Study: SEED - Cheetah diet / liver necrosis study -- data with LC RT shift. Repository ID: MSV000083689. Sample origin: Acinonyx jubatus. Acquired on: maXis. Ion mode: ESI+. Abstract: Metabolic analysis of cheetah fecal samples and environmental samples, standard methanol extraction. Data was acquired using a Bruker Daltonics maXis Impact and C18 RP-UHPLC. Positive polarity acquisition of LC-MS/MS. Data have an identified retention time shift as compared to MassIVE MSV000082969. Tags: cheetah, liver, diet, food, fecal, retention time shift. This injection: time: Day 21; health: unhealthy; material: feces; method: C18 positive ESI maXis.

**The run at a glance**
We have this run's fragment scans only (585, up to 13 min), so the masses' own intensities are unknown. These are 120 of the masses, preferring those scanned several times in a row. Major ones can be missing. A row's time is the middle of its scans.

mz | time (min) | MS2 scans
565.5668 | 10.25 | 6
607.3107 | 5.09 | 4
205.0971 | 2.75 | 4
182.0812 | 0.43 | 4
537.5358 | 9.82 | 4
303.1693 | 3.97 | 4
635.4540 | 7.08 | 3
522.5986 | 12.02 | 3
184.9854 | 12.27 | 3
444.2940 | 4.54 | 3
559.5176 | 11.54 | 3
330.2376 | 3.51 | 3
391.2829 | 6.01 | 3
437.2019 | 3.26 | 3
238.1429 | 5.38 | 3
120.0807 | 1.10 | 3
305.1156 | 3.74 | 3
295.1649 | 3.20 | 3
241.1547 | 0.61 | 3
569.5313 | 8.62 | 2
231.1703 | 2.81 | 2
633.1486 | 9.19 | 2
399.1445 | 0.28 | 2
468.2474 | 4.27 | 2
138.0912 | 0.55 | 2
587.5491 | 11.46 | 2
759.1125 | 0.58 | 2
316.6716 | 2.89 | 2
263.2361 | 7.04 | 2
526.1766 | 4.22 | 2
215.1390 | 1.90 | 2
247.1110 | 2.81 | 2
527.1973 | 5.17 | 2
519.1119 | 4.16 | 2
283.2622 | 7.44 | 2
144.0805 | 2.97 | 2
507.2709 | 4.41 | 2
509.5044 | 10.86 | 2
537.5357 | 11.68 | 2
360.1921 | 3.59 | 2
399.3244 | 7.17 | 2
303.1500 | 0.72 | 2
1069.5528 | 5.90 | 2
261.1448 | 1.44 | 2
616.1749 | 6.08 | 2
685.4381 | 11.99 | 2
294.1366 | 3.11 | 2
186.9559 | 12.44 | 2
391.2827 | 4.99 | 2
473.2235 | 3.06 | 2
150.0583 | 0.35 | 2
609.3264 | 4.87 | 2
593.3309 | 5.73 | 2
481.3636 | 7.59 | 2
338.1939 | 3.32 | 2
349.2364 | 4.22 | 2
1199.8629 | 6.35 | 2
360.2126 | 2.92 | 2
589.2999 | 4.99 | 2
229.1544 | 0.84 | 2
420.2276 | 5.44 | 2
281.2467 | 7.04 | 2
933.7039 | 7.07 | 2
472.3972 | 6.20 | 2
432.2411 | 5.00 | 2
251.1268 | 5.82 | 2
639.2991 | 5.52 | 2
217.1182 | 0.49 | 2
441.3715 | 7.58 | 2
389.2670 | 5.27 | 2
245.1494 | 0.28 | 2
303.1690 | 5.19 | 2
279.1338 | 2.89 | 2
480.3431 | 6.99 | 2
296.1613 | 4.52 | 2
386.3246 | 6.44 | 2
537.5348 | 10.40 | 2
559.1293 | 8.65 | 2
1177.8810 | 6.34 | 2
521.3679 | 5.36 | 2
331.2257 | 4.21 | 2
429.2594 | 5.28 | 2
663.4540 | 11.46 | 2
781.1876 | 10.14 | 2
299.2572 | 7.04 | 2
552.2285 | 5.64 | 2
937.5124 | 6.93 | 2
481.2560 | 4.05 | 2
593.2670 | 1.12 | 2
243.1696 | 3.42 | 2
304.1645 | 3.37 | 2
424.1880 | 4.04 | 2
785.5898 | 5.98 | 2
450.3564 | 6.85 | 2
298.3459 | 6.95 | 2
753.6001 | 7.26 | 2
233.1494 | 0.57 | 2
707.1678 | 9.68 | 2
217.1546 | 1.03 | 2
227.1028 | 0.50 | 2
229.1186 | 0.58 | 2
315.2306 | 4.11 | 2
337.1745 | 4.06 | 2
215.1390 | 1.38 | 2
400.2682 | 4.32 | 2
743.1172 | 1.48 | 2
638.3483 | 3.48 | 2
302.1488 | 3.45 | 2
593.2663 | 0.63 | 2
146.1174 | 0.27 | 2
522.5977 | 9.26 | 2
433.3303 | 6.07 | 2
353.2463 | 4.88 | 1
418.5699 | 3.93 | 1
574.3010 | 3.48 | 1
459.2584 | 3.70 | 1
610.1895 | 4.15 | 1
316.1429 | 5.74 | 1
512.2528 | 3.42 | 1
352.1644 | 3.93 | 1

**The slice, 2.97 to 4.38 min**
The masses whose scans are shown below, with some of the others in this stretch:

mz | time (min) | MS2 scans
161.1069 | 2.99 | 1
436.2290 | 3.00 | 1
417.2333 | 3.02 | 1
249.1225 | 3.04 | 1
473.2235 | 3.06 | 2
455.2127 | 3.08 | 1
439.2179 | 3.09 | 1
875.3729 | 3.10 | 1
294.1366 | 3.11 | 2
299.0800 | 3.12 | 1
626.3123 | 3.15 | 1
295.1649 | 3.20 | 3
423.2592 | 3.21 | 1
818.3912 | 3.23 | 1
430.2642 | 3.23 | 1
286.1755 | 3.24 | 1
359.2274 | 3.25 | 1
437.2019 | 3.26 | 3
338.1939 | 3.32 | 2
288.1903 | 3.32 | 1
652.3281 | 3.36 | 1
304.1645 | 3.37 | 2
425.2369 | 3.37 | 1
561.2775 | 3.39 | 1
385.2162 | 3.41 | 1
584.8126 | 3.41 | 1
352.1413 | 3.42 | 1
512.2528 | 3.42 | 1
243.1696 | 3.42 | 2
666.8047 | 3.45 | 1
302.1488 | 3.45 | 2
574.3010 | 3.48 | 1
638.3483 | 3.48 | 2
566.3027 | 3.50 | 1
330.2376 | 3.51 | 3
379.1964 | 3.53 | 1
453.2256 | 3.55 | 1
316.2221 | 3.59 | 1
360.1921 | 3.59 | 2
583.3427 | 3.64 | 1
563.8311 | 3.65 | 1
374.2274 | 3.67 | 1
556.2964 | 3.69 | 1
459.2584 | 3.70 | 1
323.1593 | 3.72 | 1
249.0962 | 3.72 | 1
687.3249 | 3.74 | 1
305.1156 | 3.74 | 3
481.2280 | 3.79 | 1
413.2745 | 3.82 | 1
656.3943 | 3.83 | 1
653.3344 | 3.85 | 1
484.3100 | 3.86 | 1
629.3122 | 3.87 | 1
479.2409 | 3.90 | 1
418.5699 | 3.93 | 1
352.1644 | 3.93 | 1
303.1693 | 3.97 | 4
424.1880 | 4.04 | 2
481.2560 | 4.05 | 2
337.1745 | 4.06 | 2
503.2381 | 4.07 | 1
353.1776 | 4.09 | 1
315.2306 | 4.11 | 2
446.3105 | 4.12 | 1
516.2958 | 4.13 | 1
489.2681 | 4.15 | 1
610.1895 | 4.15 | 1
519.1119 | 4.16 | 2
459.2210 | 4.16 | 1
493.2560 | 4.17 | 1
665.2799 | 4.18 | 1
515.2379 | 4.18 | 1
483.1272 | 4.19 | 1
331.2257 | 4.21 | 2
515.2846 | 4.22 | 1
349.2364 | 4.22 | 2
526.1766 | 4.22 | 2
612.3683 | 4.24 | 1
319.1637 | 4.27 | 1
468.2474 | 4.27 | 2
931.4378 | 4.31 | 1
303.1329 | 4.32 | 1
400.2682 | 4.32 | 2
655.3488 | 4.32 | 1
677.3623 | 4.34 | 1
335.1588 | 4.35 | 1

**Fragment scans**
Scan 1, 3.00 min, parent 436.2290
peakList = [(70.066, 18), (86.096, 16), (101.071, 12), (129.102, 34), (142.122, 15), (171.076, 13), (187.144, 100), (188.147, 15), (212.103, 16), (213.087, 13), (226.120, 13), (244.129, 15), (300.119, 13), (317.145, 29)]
Small ions: 171.076 C7H11N2O3+, 129.102 C6H13N2O+, 101.071 C4H9N2O+, 86.096 C5H12N+. Commonly read as 86.096 (leucine or isoleucine immonium), though other structures fit. Formula: undetermined. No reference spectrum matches.

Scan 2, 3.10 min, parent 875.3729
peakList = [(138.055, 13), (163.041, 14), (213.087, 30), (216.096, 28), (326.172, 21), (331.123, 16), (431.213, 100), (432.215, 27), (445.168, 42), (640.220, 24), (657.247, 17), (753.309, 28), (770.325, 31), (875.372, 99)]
Small ions: 138.055 C7H8NO2+. Formula: undetermined. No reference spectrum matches.

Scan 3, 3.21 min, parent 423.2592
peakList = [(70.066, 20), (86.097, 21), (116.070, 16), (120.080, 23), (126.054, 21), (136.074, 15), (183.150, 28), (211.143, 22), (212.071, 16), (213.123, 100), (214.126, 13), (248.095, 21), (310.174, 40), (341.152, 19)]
Tentative composition C21H35N4O5+. (p = 0.77).
Peak assignments: 70.066 C4H8N+ | 86.097 C5H12N+ | 116.070 C5H10NO2+ | 120.080 C8H10N+ | 126.054 C6H8NO2+ | 136.074 C6H8N4+• | 211.143 C11H19N2O2+ | 213.123 C10H17N2O3+ | 310.174 C15H24N3O4+
Possible structures for C21H34N4O5 [M+H]+ (probability): CCC(C)C(N)C(=O)N1CCCC1C(=O)N1CCCC1C(=O)N1CCCC1C(=O)O (in silico) (0.06) | CC(C)CC(N)C(=O)N1CCCC1C(=O)N1CCCC1C(=O)N1CCCC1C(=O)O (in silico) (0.04) | CCC(C)C(NC(=O)C1CCCN1)C(=O)N1CCCC1C(=O)N1CCCC1C(=O)O (in silico) (0.03) | not listed (0.87)

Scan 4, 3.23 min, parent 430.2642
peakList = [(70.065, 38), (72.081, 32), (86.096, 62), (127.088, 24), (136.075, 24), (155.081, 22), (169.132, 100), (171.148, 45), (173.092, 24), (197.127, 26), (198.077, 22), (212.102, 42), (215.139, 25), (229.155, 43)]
Small ions: 155.081 C7H11N2O2+, 86.096 C5H12N+, 72.081 C4H10N+, 70.065 C4H8N+. Commonly read as 86.096 (leucine or isoleucine immonium), 70.065 (proline immonium), though other structures fit. Formula: undetermined. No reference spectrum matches.

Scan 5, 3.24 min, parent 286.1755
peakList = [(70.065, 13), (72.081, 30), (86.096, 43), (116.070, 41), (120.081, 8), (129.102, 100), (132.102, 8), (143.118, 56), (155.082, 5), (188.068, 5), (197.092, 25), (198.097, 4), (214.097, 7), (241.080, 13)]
Tentatively Gly-Ile-Pro, CCC(C)C(NC(=O)CN)C(=O)N1CCCC1C(=O)O or a related isomer (C13H23N3O4, [M+H]+). (p = 0.52).
Peak assignments: 70.065 C4H8N+ | 72.081 C4H10N+ | 86.096 C5H12N+ | 116.070 C5H10NO2+ | 120.081 C8H10N+ | 129.102 C6H13N2O+ | 132.102 C6H14NO2+ | 143.118 C7H15N2O+ | 197.092 C9H13N2O3+ (loss of C4H11NO)
Possible structures for C13H23N3O4 [M+H]+ (probability): Gly-Ile-Pro, CCC(C)C(NC(=O)CN)C(=O)N1CCCC1C(=O)O (0.30) | Gly-Leu-Pro, CC(C)CC(NC(=O)CN)C(=O)N1CCCC1C(=O)O (0.07) | not listed (0.63)

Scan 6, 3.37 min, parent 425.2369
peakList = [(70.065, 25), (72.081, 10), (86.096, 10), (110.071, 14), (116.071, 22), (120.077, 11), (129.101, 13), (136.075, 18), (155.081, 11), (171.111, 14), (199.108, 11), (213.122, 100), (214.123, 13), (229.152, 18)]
Tentative composition C20H33N4O6+. This scan alone may not settle the call. (p = 0.88).
Peak assignments: 70.065 C4H8N+ | 72.081 C4H10N+ | 86.096 C5H12N+ | 110.071 C5H8N3+ | 116.071 C5H10NO2+ | 129.101 C6H13N2O+ | 136.075 C8H10NO+ | 155.081 C7H11N2O2+ | 171.111 C8H15N2O2+ | 213.122 C10H17N2O3+

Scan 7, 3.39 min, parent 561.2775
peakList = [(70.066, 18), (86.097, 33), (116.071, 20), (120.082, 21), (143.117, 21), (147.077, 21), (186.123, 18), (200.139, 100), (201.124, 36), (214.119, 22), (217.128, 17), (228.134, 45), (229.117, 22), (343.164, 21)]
Small ions: 116.071 C5H10NO2+, 86.097 C5H12N+. Commonly read as 86.097 (leucine or isoleucine immonium), though other structures fit. Formula: undetermined. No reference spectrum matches.

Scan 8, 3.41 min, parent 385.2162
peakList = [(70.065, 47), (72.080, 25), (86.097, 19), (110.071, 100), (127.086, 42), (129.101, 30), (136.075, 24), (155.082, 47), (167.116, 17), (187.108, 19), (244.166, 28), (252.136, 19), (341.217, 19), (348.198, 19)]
Small ions: 136.075 C8H10NO+, 127.086 C6H11N2O+, 86.097 C5H12N+, 72.080 C4H10N+, 70.065 C4H8N+. Commonly read as 136.075 (tyrosine immonium), 86.097 (leucine or isoleucine immonium), 70.065 (proline immonium), though other structures fit. Formula: undetermined. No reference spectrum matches.

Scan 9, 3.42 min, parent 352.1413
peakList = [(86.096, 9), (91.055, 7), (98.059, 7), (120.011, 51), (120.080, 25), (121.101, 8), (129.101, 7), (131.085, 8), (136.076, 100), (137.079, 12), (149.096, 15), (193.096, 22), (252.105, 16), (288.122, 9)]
Small ions: 149.096 C10H13O+, 136.076 C8H10NO+, 131.085 C10H11+, 121.101 C9H13+, 120.080 C8H10N+, 91.055 C7H7+, 86.096 C5H12N+. Commonly read as 136.076 (tyrosine immonium), 120.080 (phenylalanine immonium), though other structures fit. Formula: undetermined. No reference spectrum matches.

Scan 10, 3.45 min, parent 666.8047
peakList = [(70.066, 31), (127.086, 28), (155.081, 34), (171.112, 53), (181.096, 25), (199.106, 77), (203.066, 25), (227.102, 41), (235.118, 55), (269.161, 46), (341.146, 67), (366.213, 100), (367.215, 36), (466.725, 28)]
Small ions: 155.081 C7H11N2O2+, 127.086 C6H11N2O+. Formula: undetermined. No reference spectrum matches.

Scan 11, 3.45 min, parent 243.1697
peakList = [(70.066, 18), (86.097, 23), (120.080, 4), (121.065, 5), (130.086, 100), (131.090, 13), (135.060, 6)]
Ion C12H23N2O3+, likely [M+H]+ of C12H22N2O3; structure open. (p = 0.97). Likely class: Carboxylic acids and derivatives.
Peak assignments: 86.097 C5H12N+ | 120.080 C8H10N+ | 121.065 C8H9O+ | 130.086 C6H12NO2+

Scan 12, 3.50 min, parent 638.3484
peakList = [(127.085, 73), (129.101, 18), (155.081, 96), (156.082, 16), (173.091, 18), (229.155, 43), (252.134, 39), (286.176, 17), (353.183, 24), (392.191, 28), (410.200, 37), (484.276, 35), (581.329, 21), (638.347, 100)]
Ion C29H48N7O9+, likely [M+H]+ of C29H47N7O9; structure open. (p = 0.97).
Peak assignments: 127.085 C6H11N2O+ | 155.081 C7H11N2O2+ | 173.091 C7H13N2O3+ | 229.155 C11H21N2O3+ | 252.134 C12H18N3O3+ | 484.276 C22H38N5O7+ | 581.329 C27H45N6O8+ (loss of C2H3NO) | 638.347 C29H48N7O9+ precursor
Possible structures for C29H47N7O9 [M+H]+ (probability): CCC(C)C(NC(=O)C1CCCN1C(=O)CNC(=O)C(NC(=O)C1CCCN1C(=O)C1CCCN1C(=O)CN)C(C)O)C(=O)O (in silico) (0.07) | CC(C)CC(NC(=O)C1CCCN1C(=O)CNC(=O)C(NC(=O)C1CCCN1C(=O)C1CCCN1C(=O)CN)C(C)O)C(=O)O (in silico) (0.04) | not listed (0.89)

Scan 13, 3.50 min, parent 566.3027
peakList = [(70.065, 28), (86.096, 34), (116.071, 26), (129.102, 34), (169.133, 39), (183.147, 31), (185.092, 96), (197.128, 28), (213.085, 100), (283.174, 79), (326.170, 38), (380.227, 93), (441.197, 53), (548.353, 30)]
Small ions: 129.102 C6H13N2O+, 116.071 C5H10NO2+, 86.096 C5H12N+, 70.065 C4H8N+. Commonly read as 86.096 (leucine or isoleucine immonium), 70.065 (proline immonium), though other structures fit. Formula: undetermined. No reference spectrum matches.

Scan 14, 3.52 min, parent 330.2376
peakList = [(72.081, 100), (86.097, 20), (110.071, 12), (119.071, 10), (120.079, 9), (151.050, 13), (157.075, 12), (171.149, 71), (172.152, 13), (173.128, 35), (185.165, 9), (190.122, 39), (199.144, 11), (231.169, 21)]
Ion C16H32N3O4+, likely [M+H]+ of C16H31N3O4; structure open. (p = 0.93).
Peak assignments: 72.081 C4H10N+ | 86.097 C5H12N+ | 110.071 C5H8N3+ | 151.050 C7H7N2O2+ | 157.075 C10H9N2+ | 171.149 C9H19N2O+ | 173.128 C8H17N2O2+ | 185.165 C10H21N2O+ | 199.144 C10H19N2O2+ | 231.169 C11H23N2O3+ (loss of C5H9NO)

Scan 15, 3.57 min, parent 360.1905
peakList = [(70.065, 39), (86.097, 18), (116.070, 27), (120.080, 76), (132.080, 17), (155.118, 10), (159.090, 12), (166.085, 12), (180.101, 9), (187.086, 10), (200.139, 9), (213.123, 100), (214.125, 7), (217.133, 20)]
Likely Phe-Pro-Pro, NC(Cc1ccccc1)C(=O)N1CCCC1C(=O)N1CCCC1C(=O)O or a close isomer (C19H25N3O4, [M+H]+). (p = 0.74).
Peak assignments: 70.065 C4H8N+ | 86.097 C5H12N+ | 116.070 C5H10NO2+ | 120.080 C8H10N+ | 132.080 C9H10N+ | 155.118 C8H15N2O+ | 180.101 C10H14NO2+ | 187.086 C11H11N2O+ | 200.139 C9H18N3O2+ | 213.123 C10H17N2O3+ | 217.133 C13H17N2O+

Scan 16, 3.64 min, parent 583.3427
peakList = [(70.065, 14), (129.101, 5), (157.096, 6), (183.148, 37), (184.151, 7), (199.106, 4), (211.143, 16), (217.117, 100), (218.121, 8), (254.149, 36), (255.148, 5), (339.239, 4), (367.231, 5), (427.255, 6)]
Tentative composition C27H47N6O8+. (p = 0.80).
Peak assignments: 70.065 C4H8N+ | 129.101 C6H13N2O+ | 157.096 C7H13N2O2+ | 183.148 C10H19N2O+ | 211.143 C11H19N2O2+ | 217.117 C9H17N2O4+ | 254.149 C12H20N3O3+ | 255.148 C16H19N2O+ | 339.239 C17H31N4O3+
Possible structures for C27H46N6O8 [M+H]+ (probability): CCC(C)C(NC(=O)C1CCCN1)C(=O)NCC(=O)NC(C(=O)N1CCCC1C(=O)NC(C(=O)O)C(C)O)C(C)C (in silico) (0.13) | CC(C)CC(NC=O)C(=O)N1CCCC1C(=O)NC(CCCCN)C(=O)N1CCCC1C(=O)NC(C(=O)O)C(C)O (in silico) (0.03) | not listed (0.84)

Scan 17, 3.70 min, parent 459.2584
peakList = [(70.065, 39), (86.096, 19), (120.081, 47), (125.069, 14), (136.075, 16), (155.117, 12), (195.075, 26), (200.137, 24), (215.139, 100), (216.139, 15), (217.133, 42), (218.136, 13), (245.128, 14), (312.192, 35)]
Tentative composition C24H35N4O5+. (p = 0.76).
Peak assignments: 70.065 C4H8N+ | 86.096 C5H12N+ | 120.081 C8H10N+ | 136.075 C8H10NO+ | 155.117 C8H15N2O+ | 195.075 C9H11N2O3+ | 215.139 C10H19N2O3+ | 217.133 C13H17N2O+ | 245.128 C14H17N2O2+
Possible structures for C24H34N4O5 [M+H]+ (probability): CC(C)C(NC(=O)C1CCCN1C(=O)C1CCCN1C(=O)C(N)Cc1ccccc1)C(=O)O (in silico) (0.11) | CC(C)C(NC(=O)C1CCCN1C(=O)C(Cc1ccccc1)NC(=O)C1CCCN1)C(=O)O (in silico) (0.03) | not listed (0.86)

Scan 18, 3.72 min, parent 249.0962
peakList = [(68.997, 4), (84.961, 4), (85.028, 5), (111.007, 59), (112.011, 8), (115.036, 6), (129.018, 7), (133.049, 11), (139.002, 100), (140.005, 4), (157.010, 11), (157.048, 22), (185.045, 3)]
Ion C10H17O7+, likely [M+H]+ of C10H16O7; structure open. Much of the strong signal is not assigned to this ion.

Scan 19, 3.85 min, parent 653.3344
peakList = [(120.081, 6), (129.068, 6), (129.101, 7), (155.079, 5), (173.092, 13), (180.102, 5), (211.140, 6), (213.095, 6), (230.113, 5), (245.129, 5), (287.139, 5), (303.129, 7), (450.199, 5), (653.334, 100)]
Small ions: 120.081 C8H10N+. Commonly read as 120.081 (phenylalanine immonium), though other structures fit. Formula: undetermined. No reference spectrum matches.

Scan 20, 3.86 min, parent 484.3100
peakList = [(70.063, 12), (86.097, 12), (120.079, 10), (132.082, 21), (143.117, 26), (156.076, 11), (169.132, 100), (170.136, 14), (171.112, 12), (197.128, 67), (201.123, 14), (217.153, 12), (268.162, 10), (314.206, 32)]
Small ions: 171.112 C8H15N2O2+, 156.076 C6H10N3O2+, 86.097 C5H12N+. Formula: undetermined. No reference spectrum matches.

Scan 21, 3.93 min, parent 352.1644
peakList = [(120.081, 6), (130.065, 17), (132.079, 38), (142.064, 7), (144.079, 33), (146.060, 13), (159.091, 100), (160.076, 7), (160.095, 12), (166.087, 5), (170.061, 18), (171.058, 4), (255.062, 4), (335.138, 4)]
H-phe-trp-oh, NC(Cc1ccccc1)C(=O)NC(Cc1c[nH]c2ccccc12)C(=O)O or a close isomer (C20H21N3O3, [M+H]+). This scan alone may not settle the call. (p = 0.92).
Peak assignments: 120.081 C8H10N+ | 130.065 C9H8N+ | 132.079 C9H10N+ | 142.064 C10H8N+ | 146.060 C9H8NO+ | 159.091 C10H11N2+ | 160.076 C10H10NO+ | 166.087 C9H12NO2+

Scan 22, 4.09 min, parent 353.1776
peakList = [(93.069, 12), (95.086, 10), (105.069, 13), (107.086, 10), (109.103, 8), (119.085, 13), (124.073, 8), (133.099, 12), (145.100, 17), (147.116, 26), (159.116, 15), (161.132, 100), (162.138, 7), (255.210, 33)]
Ion formula C19H29O4S+; adduct and structure open. (p = 0.99). Likely class: Steroids and steroid derivatives.
Peak assignments: 93.069 C7H9+ | 105.069 C8H9+ | 107.086 C8H11+ | 119.085 C9H11+ | 147.116 C11H15+ | 159.116 C12H15+ | 161.132 C12H17+ | 255.210 C19H27+ (loss of H2O4S)

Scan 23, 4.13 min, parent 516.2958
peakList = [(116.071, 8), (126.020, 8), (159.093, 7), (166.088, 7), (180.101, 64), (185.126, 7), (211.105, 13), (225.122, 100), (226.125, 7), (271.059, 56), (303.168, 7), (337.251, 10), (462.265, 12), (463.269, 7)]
Tentative composition C26H46NO7S+. This scan alone may not settle the call.

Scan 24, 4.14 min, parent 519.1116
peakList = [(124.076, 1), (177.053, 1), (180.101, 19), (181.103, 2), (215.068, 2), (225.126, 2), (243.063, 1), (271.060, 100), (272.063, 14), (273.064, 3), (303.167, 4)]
Ion formula C24H23O13+; adduct and structure open. (p = 0.95).
Peak assignments: 271.060 C15H11O5+
Possible structures (probability): Pelargonidin 3-O-(6-O-malonyl-glucoside), O=C(O)CC(=O)OCC1OC(Oc2cc3c(O)cc(O)cc3[o+]c2-c2ccc(O)cc2)C(O)C(O)C1O as [M]+ (0.10) | O=C(O)CC(=O)OCC1OC(Oc2cc(O)c3c(=O)cc(-c4ccc(O)cc4)oc3c2)C(O)C(O)C1O as [M+H]+ (0.03) | not listed (0.87)

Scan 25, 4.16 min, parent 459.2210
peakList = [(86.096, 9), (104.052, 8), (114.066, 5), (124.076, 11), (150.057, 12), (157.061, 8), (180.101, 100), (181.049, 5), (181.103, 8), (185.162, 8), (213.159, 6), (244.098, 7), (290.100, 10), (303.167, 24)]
Small ions: 124.076 C7H10NO+, 86.096 C5H12N+. Formula: undetermined. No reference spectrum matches.

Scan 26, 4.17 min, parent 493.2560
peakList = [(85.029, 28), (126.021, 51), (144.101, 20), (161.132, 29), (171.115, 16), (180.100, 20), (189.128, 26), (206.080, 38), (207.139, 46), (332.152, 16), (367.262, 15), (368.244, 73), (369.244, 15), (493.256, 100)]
Small ions: 161.132 C12H17+. Formula: undetermined. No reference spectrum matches.

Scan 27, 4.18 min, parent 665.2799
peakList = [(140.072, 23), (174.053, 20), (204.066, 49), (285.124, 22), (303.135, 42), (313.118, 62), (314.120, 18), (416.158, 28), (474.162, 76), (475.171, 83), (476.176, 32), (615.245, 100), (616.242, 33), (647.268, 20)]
Ion C34H41N4O10+, likely [M+H]+ of C34H40N4O10; structure open. (p = 0.90). Likely class: Tetrapyrroles and derivatives.
Peak assignments: 174.053 C8H6N4O+• | 285.124 C19H15N3+• | 303.135 C19H17N3O+• | 313.118 C17H17N2O4+ | 416.158 C24H22N3O4+ | 474.162 C23H26N2O9+• | 475.171 C23H27N2O9+ | 615.245 C33H35N4O8+ | 647.268 C34H39N4O9+ (loss of H2O)

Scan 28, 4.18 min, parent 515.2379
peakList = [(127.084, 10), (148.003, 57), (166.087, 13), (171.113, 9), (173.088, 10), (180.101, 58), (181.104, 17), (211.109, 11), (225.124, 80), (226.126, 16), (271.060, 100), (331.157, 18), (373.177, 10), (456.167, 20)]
Formula: undetermined. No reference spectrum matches.

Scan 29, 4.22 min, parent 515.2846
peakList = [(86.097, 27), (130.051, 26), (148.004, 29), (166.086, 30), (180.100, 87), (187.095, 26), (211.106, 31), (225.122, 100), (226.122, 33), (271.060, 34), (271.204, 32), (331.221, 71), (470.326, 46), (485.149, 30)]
Small ions: 166.086 C9H12NO2+, 86.097 C5H12N+. Commonly read as 86.097 (leucine or isoleucine immonium), though other structures fit. Formula: undetermined. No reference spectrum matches.

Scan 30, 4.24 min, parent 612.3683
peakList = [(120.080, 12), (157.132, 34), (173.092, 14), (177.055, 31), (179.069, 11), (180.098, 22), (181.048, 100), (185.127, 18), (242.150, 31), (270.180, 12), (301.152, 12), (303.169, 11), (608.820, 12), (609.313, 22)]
Small ions: 173.092 C7H13N2O3+, 120.080 C8H10N+. Formula: undetermined. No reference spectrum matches.

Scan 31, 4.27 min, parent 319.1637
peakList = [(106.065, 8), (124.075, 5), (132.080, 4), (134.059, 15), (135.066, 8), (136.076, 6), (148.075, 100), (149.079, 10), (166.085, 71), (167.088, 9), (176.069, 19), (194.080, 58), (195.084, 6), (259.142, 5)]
Ion C17H23N2O4+, likely [M+H]+ of C17H22N2O4; structure open. (p = 0.88).
Peak assignments: 106.065 C7H8N+ | 124.075 C7H10NO+ | 132.080 C9H10N+ | 134.059 C8H8NO+ | 136.076 C8H10NO+ | 148.075 C9H10NO+ | 166.085 C9H12NO2+ | 176.069 C10H10NO2+ | 194.080 C10H12NO3+ | 259.142 C15H19N2O2+ (loss of C2H4O2)

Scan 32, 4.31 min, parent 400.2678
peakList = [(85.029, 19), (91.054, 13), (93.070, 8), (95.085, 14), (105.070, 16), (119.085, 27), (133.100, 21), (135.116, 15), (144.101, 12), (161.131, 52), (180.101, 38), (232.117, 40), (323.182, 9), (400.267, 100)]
A weak lead: CAR 14:2;O2, C21H37NO6, [M+H]+. (p = 0.79).
Peak assignments: 85.029 C4H5O2+ | 91.054 C7H7+ | 93.070 C7H9+ | 95.085 C7H11+ | 105.070 C8H9+ | 119.085 C9H11+ | 133.100 C10H13+ | 135.116 C10H15+ | 144.101 C7H14NO2+ | 161.131 C12H17+ | 180.101 C10H14NO2+ | 232.117 C10H18NO5+ | 400.267 C21H38NO6+ precursor

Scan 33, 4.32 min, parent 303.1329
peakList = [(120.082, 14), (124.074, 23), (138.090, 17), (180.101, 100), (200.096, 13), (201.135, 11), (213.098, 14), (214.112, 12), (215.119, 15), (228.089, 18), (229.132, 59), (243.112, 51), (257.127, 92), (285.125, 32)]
Ion C16H19N2O4+, likely [M+H]+ of C16H18N2O4; structure open. (p = 0.95).
Peak assignments: 124.074 C7H10NO+ | 138.090 C8H12NO+ | 180.101 C10H14NO2+ | 213.098 C10H15NO4+• | 228.089 C13H12N2O2+• | 229.132 C14H17N2O+ (loss of C2H2O3) | 243.112 C14H15N2O2+ (loss of C2H4O2) | 257.127 C15H17N2O2+ (loss of CH2O2)

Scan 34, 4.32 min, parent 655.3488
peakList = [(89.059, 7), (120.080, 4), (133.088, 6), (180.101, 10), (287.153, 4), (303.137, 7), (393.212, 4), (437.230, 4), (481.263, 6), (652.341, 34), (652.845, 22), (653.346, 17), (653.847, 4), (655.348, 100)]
Small ions: 120.080 C8H10N+, 89.059 C4H9O2+. Commonly read as 89.059 (polyethylene glycol unit), though other structures fit. Formula: undetermined. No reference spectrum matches.

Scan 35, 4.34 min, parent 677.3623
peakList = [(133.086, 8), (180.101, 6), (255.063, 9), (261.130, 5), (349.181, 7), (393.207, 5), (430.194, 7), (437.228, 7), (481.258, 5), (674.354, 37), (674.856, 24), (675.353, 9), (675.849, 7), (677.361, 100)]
Tentative composition C36H49N6O7+. Another ion of the same compound would help confirm this.

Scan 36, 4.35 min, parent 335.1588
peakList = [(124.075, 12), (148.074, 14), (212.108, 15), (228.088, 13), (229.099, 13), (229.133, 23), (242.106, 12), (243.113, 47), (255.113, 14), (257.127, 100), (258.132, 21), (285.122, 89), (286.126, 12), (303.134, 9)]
Ion C17H23N2O5+, likely [M+H]+ of C17H22N2O5; structure open. (p = 0.92).
Peak assignments: 124.075 C7H10NO+ | 228.088 C13H12N2O2+• | 229.133 C14H17N2O+ | 255.113 C15H15N2O2+ | 257.127 C15H17N2O2+ (loss of C2H6O3) | 285.122 C16H17N2O3+ | 303.134 C16H19N2O4+ (loss of CH4O)

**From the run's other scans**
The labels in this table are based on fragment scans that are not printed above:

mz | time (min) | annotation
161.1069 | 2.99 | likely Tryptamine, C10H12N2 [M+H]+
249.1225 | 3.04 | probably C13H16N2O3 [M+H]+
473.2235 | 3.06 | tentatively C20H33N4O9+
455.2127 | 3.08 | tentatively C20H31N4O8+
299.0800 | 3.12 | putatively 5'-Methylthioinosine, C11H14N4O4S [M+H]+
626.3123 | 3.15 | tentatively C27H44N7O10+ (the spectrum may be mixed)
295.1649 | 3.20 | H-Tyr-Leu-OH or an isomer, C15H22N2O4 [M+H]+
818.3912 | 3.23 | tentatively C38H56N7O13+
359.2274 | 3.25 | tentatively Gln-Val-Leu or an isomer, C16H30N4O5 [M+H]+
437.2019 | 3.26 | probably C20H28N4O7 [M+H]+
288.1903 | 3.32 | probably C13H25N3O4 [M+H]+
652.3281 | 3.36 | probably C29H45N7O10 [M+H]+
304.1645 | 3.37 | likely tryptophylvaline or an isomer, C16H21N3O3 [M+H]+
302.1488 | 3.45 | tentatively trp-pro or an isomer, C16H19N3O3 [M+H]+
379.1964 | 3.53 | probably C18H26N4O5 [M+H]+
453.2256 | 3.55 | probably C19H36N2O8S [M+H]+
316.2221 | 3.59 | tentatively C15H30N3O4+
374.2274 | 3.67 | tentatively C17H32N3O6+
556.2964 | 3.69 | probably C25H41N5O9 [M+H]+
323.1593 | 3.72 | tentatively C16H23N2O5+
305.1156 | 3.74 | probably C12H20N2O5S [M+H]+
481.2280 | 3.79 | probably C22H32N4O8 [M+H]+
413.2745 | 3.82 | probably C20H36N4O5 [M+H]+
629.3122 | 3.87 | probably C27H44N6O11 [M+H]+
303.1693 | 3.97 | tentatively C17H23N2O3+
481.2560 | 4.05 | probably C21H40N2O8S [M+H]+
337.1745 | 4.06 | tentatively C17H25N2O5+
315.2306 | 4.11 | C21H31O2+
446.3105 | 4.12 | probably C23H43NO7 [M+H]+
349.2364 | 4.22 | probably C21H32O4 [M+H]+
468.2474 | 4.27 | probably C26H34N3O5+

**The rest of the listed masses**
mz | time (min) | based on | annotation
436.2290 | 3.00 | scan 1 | unassigned
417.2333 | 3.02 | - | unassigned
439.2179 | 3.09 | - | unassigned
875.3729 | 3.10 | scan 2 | unassigned
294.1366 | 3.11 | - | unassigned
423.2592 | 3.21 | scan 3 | tentatively C21H35N4O5+
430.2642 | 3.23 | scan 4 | unassigned
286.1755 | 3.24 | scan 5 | tentatively Gly-Ile-Pro or an isomer, C13H23N3O4 [M+H]+
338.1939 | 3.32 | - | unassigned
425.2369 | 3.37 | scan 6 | tentatively C20H33N4O6+
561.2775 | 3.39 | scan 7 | unassigned
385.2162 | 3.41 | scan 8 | unassigned
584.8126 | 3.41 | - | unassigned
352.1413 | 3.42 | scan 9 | unassigned
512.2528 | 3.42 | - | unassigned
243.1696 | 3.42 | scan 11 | probably C12H22N2O3 [M+H]+
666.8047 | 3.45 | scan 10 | unassigned
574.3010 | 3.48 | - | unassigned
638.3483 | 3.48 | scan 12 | probably C29H47N7O9 [M+H]+
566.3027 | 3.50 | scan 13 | unassigned
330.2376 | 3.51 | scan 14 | probably C16H31N3O4 [M+H]+
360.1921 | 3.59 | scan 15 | likely Phe-Pro-Pro or an isomer, C19H25N3O4 [M+H]+
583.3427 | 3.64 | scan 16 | tentatively C27H47N6O8+
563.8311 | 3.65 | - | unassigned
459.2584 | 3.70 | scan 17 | tentatively C24H35N4O5+
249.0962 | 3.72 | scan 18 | probably C10H16O7 [M+H]+ (the spectrum may be mixed)
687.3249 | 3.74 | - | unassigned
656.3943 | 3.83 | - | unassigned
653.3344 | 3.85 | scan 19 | unassigned
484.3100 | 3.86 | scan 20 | unassigned
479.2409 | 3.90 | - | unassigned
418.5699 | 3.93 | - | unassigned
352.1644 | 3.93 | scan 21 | likely H-phe-trp-oh or an isomer, C20H21N3O3 [M+H]+
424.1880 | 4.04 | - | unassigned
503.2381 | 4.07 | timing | probably [M+Na]+ of the molecule that gives 481.2560 (C21H40N2O8S)
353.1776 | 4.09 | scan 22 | C19H29O4S+
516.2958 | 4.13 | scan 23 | tentatively C26H46NO7S+
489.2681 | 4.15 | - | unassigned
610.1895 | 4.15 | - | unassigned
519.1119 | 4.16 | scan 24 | C24H23O13+
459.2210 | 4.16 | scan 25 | unassigned
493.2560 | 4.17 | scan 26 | unassigned
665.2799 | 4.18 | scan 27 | probably C34H40N4O10 [M+H]+
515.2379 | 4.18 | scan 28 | unassigned
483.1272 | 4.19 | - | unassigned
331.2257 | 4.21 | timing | probably [M+H-H2O]+ of the molecule that gives 349.2364 (C21H32O4)
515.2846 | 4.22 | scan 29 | unassigned
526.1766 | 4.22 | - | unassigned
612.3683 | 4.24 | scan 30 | unassigned
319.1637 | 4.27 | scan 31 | probably C17H22N2O4 [M+H]+
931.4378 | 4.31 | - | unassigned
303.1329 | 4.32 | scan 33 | probably C16H18N2O4 [M+H]+
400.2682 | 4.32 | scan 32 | tentatively CAR 14:2;O2, C21H37NO6 [M+H]+
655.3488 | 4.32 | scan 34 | unassigned
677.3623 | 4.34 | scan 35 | tentatively C36H49N6O7+
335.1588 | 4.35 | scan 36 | probably C17H22N2O5 [M+H]+

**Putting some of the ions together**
- At 4.05 min, 2 masses probably come from one molecule, C21H40N2O8S: 481.2560 [M+H]+ and 503.2381 [M+Na]+.
- At 4.22 min, 2 masses probably come from one molecule, C21H32O4: 349.2364 [M+H]+ and 331.2257 [M+H-H2O]+.